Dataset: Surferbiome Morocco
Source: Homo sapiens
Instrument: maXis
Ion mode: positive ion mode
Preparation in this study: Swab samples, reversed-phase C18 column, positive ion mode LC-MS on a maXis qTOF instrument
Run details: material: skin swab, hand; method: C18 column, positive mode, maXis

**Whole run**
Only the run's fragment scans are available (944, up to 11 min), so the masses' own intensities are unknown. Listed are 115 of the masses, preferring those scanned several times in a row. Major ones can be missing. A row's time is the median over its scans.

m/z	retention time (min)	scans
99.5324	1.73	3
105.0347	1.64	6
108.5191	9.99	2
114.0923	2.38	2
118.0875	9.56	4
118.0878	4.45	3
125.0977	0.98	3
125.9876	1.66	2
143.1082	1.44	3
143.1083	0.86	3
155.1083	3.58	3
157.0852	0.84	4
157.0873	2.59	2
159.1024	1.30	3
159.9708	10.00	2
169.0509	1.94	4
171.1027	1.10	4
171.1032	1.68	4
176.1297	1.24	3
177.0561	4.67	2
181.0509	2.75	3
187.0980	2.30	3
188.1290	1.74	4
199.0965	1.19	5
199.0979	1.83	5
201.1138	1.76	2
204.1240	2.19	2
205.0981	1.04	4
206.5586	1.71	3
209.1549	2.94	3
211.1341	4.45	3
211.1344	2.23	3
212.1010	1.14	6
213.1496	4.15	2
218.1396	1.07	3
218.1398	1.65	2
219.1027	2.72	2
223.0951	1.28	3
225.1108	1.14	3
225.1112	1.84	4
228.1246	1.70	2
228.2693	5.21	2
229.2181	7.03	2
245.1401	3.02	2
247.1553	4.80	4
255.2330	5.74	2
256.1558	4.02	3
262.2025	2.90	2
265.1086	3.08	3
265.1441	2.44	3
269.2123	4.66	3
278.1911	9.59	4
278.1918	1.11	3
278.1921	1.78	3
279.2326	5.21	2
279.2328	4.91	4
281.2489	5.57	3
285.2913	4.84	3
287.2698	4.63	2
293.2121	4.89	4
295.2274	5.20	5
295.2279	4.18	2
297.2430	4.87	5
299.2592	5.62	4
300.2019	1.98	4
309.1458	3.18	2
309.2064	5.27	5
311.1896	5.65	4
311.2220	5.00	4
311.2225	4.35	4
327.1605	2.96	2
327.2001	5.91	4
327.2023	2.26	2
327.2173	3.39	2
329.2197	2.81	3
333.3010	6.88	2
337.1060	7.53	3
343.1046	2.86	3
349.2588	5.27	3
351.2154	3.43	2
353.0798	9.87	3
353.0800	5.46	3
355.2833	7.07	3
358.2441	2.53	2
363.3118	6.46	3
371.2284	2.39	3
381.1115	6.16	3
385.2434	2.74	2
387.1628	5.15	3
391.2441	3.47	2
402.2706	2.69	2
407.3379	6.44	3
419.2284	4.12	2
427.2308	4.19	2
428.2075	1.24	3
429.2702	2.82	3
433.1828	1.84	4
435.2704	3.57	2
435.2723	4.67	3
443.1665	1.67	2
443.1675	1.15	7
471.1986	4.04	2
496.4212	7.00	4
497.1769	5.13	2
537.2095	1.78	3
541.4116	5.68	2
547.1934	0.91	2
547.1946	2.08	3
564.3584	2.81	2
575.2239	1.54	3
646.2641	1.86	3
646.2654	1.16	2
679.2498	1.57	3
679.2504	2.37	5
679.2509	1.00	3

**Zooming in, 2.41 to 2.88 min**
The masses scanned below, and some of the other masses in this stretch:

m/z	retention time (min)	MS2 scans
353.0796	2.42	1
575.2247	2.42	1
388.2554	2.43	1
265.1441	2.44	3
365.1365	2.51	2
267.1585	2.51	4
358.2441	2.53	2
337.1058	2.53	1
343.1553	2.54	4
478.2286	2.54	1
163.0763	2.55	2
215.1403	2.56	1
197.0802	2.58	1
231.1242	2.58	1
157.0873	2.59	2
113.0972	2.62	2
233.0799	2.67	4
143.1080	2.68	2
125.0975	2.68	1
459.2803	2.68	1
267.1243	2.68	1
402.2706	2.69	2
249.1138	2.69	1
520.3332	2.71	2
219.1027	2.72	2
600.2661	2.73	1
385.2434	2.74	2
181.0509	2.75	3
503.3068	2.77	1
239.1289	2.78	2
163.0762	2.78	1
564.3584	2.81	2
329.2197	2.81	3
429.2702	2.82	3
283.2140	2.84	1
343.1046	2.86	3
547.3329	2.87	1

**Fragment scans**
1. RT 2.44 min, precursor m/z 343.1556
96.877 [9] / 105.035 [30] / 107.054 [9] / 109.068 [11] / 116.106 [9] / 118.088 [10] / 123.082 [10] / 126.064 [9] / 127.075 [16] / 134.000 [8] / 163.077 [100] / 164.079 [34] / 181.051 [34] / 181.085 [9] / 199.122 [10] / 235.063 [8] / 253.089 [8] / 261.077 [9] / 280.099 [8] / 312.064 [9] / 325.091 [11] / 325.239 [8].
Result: Tentatively Di(propylene glycol) dibenzoate, CC(COCC(C)OC(=O)c1ccccc1)OC(=O)c1ccccc1 or a related isomer (C20H22O5, [M+H]+).
Peaks: 261.077 = C14H13O5+ loss of C6H10 | 253.089 = C16H13O3+ loss of C4H10O2 | 235.063 = C12H11O5+ loss of C8H12 | 181.051 = C9H9O4+ loss of C11H14O | 163.077 = C10H11O2+ loss of C10H12O3 | 127.075 = C7H11O2+ | 123.082 = C8H11O+ | 105.035 = C7H5O+
Ranked candidates for C20H22O5 [M+H]+: Di(propylene glycol) dibenzoate, CC(COCC(C)OC(=O)c1ccccc1)OC(=O)c1ccccc1 (43%) | 3-(3-benzoyloxypropoxy)propyl benzoate, O=C(OCCCOCCCOC(=O)c1ccccc1)c1ccccc1 (8%) | 2-(2-benzoyloxypropoxy)propyl benzoate, CC(COC(=O)c1ccccc1)OCC(C)OC(=O)c1ccccc1 (6%) | other (43%)

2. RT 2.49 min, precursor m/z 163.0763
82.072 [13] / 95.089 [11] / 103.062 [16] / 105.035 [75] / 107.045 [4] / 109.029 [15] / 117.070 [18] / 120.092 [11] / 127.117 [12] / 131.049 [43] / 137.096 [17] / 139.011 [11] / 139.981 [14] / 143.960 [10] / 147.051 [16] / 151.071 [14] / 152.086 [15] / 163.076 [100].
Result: Composition C10H11O2+; not identified further. Possibly formed in the source.

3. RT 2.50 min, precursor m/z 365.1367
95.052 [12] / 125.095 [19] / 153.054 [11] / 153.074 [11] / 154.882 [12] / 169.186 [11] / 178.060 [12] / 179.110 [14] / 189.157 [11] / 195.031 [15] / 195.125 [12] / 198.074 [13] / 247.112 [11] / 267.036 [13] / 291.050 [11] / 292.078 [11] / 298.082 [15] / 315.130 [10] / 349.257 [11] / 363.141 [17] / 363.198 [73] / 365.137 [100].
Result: Ion formula probably C20H22NaO5+. Another ion of the same compound would help confirm this. Much of the strong signal is not assigned to this ion.

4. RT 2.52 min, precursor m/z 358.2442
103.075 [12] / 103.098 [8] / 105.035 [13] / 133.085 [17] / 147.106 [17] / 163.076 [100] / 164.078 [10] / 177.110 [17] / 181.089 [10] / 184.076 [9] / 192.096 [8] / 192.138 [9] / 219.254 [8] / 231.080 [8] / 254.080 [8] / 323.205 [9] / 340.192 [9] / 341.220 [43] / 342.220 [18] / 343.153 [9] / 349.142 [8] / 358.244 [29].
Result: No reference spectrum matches. Candidate ion formulas, none certain: C16H32N5O4+, score 0.10. Precursor loses NH3 to 341.220. Fragments with one fitting formula: 103.098 C3H11N4+.

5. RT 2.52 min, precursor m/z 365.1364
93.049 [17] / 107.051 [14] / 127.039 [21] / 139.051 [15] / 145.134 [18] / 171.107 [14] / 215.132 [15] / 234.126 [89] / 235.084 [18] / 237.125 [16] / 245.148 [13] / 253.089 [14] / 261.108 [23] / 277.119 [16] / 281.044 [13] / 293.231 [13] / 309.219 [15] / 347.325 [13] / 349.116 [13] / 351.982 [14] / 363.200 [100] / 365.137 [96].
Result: Ion formula probably C20H22NaO5+. Another ion of the same compound would help confirm this.

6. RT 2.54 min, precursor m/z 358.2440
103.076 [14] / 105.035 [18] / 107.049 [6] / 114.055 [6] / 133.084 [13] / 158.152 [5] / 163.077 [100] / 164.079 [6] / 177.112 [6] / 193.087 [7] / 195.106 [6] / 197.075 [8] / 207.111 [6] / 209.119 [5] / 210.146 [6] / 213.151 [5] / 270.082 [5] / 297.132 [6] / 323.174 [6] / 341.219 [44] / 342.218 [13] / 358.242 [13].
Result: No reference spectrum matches. No formula scored well. Precursor loses NH3 to 341.219.

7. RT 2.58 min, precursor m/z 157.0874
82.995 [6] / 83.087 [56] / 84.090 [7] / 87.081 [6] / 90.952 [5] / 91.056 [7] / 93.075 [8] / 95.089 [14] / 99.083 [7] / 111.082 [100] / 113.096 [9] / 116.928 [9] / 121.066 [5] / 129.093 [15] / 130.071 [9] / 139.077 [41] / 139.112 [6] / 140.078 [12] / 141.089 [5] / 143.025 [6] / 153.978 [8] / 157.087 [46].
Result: Composition C8H13O3+; not identified further.
Peaks: 157.087 = C8H13O3+ precursor | 139.077 = C8H11O2+ loss of H2O | 129.093 = C7H13O2+ loss of CO | 121.066 = C8H9O+ loss of 2 H2O | 113.096 = C7H13O+ loss of CO2 | 111.082 = C7H11O+ loss of CH2O2 | 99.083 = C6H11O+ loss of C2H2O2 | 91.056 = C7H7+ | 87.081 = C5H11O+ loss of C3H2O2 | 83.087 = C6H11+ loss of C2H2O3
Ranked candidates: Suberic acid, O=C(O)CCCCCCC(=O)O as [M+H-H2O]+ (14%) | 3,3,5-trimethyloxane-2,6-dione, CC1CC(C)(C)C(=O)OC1=O as [M+H]+ (7%) | 3,3,5,5-tetramethyloxolane-2,4-dione, CC1(C)OC(=O)C(C)(C)C1=O as [M+H]+ (4%) | other (75%)

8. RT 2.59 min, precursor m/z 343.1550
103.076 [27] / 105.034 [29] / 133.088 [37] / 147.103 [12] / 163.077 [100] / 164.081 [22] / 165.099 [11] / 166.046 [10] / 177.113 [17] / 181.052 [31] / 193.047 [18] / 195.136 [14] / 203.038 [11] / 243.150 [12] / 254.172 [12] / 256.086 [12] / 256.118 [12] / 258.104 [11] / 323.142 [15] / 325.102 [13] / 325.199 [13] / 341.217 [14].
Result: Ion formula probably C20H23O5+.
Peaks: 203.038 = C11H7O4+ loss of C9H16O | 181.052 = C9H9O4+ loss of C11H14O | 163.077 = C10H11O2+ loss of C10H12O3 | 147.103 = C7H15O3+ loss of C13H8O2 | 105.034 = C7H5O+ | 103.076 = C5H11O2+
Ranked candidates for C20H22O5 [M+H]+: Di(propylene glycol) dibenzoate, CC(COCC(C)OC(=O)c1ccccc1)OC(=O)c1ccccc1 (43%) | 3-(3-benzoyloxypropoxy)propyl benzoate, O=C(OCCCOCCCOC(=O)c1ccccc1)c1ccccc1 (4%) | other (53%)

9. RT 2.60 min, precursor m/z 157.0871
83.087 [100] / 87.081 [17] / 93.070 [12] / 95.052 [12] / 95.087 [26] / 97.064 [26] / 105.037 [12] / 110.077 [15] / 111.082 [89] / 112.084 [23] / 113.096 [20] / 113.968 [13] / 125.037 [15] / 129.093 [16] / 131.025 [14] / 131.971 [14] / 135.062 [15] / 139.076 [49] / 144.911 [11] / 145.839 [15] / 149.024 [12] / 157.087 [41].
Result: Composition C8H13O3+; not identified further.
Peaks: 157.087 = C8H13O3+ precursor | 139.076 = C8H11O2+ loss of H2O | 129.093 = C7H13O2+ loss of CO | 113.096 = C7H13O+ loss of CO2 | 111.082 = C7H11O+ loss of CH2O2 | 97.064 = C6H9O+ loss of C2H4O2 | 95.087 = C7H11+ loss of CH2O3 | 93.070 = C7H9+ loss of CH2O2 + H2O | 87.081 = C5H11O+ loss of C3H2O2 | 83.087 = C6H11+ loss of C2H2O3
Ranked candidates: Suberic acid, O=C(O)CCCCCCC(=O)O as [M+H-H2O]+ (14%) | 3,3,5-trimethyloxane-2,6-dione, CC1CC(C)(C)C(=O)OC1=O as [M+H]+ (7%) | 3,3,5,5-tetramethyloxolane-2,4-dione, CC1(C)OC(=O)C(C)(C)C1=O as [M+H]+ (4%) | other (75%)

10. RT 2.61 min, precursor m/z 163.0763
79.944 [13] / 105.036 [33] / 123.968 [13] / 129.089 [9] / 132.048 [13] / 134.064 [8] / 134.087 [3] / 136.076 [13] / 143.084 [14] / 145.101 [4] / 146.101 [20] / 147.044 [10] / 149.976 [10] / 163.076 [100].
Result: Ion formula probably C10H11O2+.

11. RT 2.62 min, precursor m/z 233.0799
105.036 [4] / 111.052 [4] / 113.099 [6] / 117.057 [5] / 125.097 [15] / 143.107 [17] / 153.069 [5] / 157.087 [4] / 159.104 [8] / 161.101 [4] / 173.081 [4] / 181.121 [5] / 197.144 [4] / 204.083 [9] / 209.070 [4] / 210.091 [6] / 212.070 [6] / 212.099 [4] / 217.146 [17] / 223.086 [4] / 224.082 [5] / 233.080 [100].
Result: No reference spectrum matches. No formula scored well.

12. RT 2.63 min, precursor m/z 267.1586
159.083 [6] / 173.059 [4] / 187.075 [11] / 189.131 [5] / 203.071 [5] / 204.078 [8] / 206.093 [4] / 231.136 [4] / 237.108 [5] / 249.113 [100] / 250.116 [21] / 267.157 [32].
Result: Ion formula probably C15H23O4+. This scan alone may not settle the call. Much of the strong signal is not assigned to this ion.

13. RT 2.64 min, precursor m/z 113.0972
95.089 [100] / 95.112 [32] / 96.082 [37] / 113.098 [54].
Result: Ion formula probably C7H13O+.

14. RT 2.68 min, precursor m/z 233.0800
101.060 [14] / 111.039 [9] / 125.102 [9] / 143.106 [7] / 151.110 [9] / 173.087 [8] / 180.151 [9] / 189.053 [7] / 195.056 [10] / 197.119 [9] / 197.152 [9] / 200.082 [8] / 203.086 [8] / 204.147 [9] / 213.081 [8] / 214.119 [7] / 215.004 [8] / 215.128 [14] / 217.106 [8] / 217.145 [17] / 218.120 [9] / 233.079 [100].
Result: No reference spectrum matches. No formula scored well.

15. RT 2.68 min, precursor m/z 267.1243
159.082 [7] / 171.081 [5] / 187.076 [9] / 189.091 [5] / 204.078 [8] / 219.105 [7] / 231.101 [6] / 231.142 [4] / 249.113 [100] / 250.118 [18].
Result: Ion C14H19O5+, likely [M+H]+ of C14H18O5; structure open.
Peaks: 249.113 = C14H17O4+ loss of H2O | 219.105 = C13H15O3+ loss of CH4O2 | 189.091 = C12H13O2+ loss of C2H6O3 | 187.076 = C12H11O2+ | 171.081 = C12H11O+ | 159.082 = C11H11O+ loss of C3H8O4

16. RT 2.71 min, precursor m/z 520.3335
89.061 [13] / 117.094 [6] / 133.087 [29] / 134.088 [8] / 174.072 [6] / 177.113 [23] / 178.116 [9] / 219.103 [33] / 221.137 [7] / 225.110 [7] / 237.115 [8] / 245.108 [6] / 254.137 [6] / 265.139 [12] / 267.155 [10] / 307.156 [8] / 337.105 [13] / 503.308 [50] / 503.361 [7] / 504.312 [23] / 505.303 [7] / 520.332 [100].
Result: [M+NH4]+ of C22H46O12, probably undecaethylene glycol, OCCOCCOCCOCCOCCOCCOCCOCCOCCOCCOCCO. This scan alone may not settle the call.
Peaks: 520.332 = C22H50NO12+ precursor | 503.308 = C22H47O12+ loss of NH3 | 237.115 = C13H17O4+ | 219.103 = C13H15O3+ | 177.113 = C8H17O4+ | 133.087 = C6H13O3+ | 89.061 = C4H9O2+
Ranked candidates for C22H46O12 [M+NH4]+: undecaethylene glycol, OCCOCCOCCOCCOCCOCCOCCOCCOCCOCCOCCO (79%) | other (21%)

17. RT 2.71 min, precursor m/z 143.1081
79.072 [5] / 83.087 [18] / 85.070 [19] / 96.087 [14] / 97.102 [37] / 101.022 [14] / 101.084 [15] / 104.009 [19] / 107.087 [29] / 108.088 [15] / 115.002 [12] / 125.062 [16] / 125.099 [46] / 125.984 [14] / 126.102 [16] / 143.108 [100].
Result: Composition C8H15O2+; not identified further.

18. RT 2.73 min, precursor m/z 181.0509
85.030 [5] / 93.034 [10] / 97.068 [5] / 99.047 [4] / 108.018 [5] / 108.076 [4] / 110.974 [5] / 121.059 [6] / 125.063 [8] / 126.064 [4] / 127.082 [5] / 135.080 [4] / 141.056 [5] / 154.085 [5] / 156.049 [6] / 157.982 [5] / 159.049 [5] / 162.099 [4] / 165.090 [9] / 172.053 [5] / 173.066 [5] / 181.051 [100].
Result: Ion formula probably C9H9O4+. Possibly formed in the source.

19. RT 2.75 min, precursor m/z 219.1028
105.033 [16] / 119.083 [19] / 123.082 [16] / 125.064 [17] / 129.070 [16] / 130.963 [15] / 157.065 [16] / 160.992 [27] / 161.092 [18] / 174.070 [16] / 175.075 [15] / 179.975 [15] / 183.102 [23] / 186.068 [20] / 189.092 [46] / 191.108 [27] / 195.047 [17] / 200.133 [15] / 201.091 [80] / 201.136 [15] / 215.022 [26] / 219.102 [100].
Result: Ion formula probably C13H15O3+.

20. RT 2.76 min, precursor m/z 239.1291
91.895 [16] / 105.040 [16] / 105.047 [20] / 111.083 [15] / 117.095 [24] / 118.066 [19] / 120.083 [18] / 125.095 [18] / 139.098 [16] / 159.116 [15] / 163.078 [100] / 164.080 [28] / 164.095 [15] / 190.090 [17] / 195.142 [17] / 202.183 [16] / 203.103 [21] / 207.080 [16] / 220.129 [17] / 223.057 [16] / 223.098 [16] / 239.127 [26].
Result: Ion formula probably C13H19O4+. This scan alone may not settle the call. Much of the strong signal is not assigned to this ion.

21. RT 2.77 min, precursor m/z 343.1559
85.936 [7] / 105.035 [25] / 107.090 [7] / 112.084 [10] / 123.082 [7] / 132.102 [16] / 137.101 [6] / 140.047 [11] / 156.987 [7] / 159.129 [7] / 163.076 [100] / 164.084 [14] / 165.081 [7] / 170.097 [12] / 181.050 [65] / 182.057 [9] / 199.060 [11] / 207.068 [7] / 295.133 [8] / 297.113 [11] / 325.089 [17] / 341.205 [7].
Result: Likely Di(propylene glycol) dibenzoate, CC(COCC(C)OC(=O)c1ccccc1)OC(=O)c1ccccc1 or a close isomer (C20H22O5, [M+H]+).
Peaks: 297.113 = C18H17O4+ loss of C2H6O | 295.133 = C19H19O3+ loss of CH4O2 | 207.068 = C11H11O4+ loss of C9H12O | 199.060 = C9H11O5+ loss of C11H12 | 181.050 = C9H9O4+ loss of C11H14O | 163.076 = C10H11O2+ loss of C10H12O3 | 123.082 = C8H11O+ | 105.035 = C7H5O+
Ranked candidates for C20H22O5 [M+H]+: Di(propylene glycol) dibenzoate, CC(COCC(C)OC(=O)c1ccccc1)OC(=O)c1ccccc1 (43%) | 3-(3-benzoyloxypropoxy)propyl benzoate, O=C(OCCCOCCCOC(=O)c1ccccc1)c1ccccc1 (8%) | 2-(2-benzoyloxypropoxy)propyl benzoate, CC(COC(=O)c1ccccc1)OCC(C)OC(=O)c1ccccc1 (6%) | other (43%)

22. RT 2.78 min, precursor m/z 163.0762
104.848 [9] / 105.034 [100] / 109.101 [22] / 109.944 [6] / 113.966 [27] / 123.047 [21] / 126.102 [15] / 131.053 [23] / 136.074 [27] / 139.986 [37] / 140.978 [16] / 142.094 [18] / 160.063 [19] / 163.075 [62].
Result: Ion formula probably C10H11O2+. Possibly formed in the source.

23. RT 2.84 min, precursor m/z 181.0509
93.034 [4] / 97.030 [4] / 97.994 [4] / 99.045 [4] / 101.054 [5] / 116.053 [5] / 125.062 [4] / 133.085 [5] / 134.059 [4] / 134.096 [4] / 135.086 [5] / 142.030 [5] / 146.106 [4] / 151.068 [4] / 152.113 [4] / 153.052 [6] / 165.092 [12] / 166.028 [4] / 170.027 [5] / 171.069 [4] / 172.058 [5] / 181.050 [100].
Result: Ion formula probably C9H9O4+.

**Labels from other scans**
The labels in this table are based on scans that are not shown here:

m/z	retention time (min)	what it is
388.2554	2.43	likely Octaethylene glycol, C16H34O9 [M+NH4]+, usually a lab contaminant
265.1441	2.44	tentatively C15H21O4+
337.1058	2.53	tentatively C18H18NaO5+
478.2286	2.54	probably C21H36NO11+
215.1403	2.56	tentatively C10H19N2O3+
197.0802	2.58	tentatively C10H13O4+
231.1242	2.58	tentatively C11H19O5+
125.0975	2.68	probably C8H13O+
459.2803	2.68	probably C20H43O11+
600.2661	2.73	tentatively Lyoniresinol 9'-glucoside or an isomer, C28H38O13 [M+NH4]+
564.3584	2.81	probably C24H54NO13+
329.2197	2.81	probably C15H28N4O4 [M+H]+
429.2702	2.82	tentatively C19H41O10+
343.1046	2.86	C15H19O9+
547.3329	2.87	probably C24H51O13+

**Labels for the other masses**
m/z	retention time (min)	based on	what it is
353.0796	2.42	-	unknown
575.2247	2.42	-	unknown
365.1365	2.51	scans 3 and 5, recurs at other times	tentatively C20H22NaO5+ (the spectrum may be mixed) (perhaps background, or a peak's tail)
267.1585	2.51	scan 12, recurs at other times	tentatively C15H23O4+ (the spectrum may be mixed) (perhaps background, or a peak's tail)
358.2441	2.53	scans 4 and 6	unknown
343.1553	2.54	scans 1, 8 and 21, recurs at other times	likely Di(propylene glycol) dibenzoate or an isomer, C20H22O5 [M+H]+, usually a lab contaminant (perhaps background, or a peak's tail)
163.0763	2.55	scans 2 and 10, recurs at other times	probably C10H11O2+ (perhaps background, or a peak's tail)
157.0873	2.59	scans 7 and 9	C8H13O3+
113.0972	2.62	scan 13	tentatively C7H13O+
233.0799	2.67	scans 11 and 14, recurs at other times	unknown (perhaps background, or a peak's tail)
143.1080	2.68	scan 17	probably C8H15O2+
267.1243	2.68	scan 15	probably C14H18O5 [M+H]+
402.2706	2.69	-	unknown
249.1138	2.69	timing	probably [M+H-H2O]+ of the molecule that gives 267.1243 (C14H18O5)
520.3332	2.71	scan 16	likely undecaethylene glycol, C22H46O12 [M+NH4]+, usually a lab contaminant
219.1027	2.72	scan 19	tentatively C13H15O3+
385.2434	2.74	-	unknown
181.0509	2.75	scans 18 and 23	tentatively C9H9O4+
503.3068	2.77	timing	probably [M+H]+ of the molecule that gives 520.3332 (likely undecaethylene glycol), usually a lab contaminant
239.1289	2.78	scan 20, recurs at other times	tentatively C13H19O4+ (the spectrum may be mixed) (perhaps background, or a peak's tail)
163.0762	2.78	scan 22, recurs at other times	tentatively C10H11O2+ (perhaps background, or a peak's tail)
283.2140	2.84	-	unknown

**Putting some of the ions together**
- At 2.68 min, 2 masses probably come from one molecule, C14H18O5: 267.1243 [M+H]+ and 249.1138 [M+H-H2O]+.
- At 2.71 min, 2 masses probably come from one molecule, likely undecaethylene glycol (C22H46O12), usually a lab contaminant: 520.3332 [M+NH4]+ and 503.3068 [M+H]+.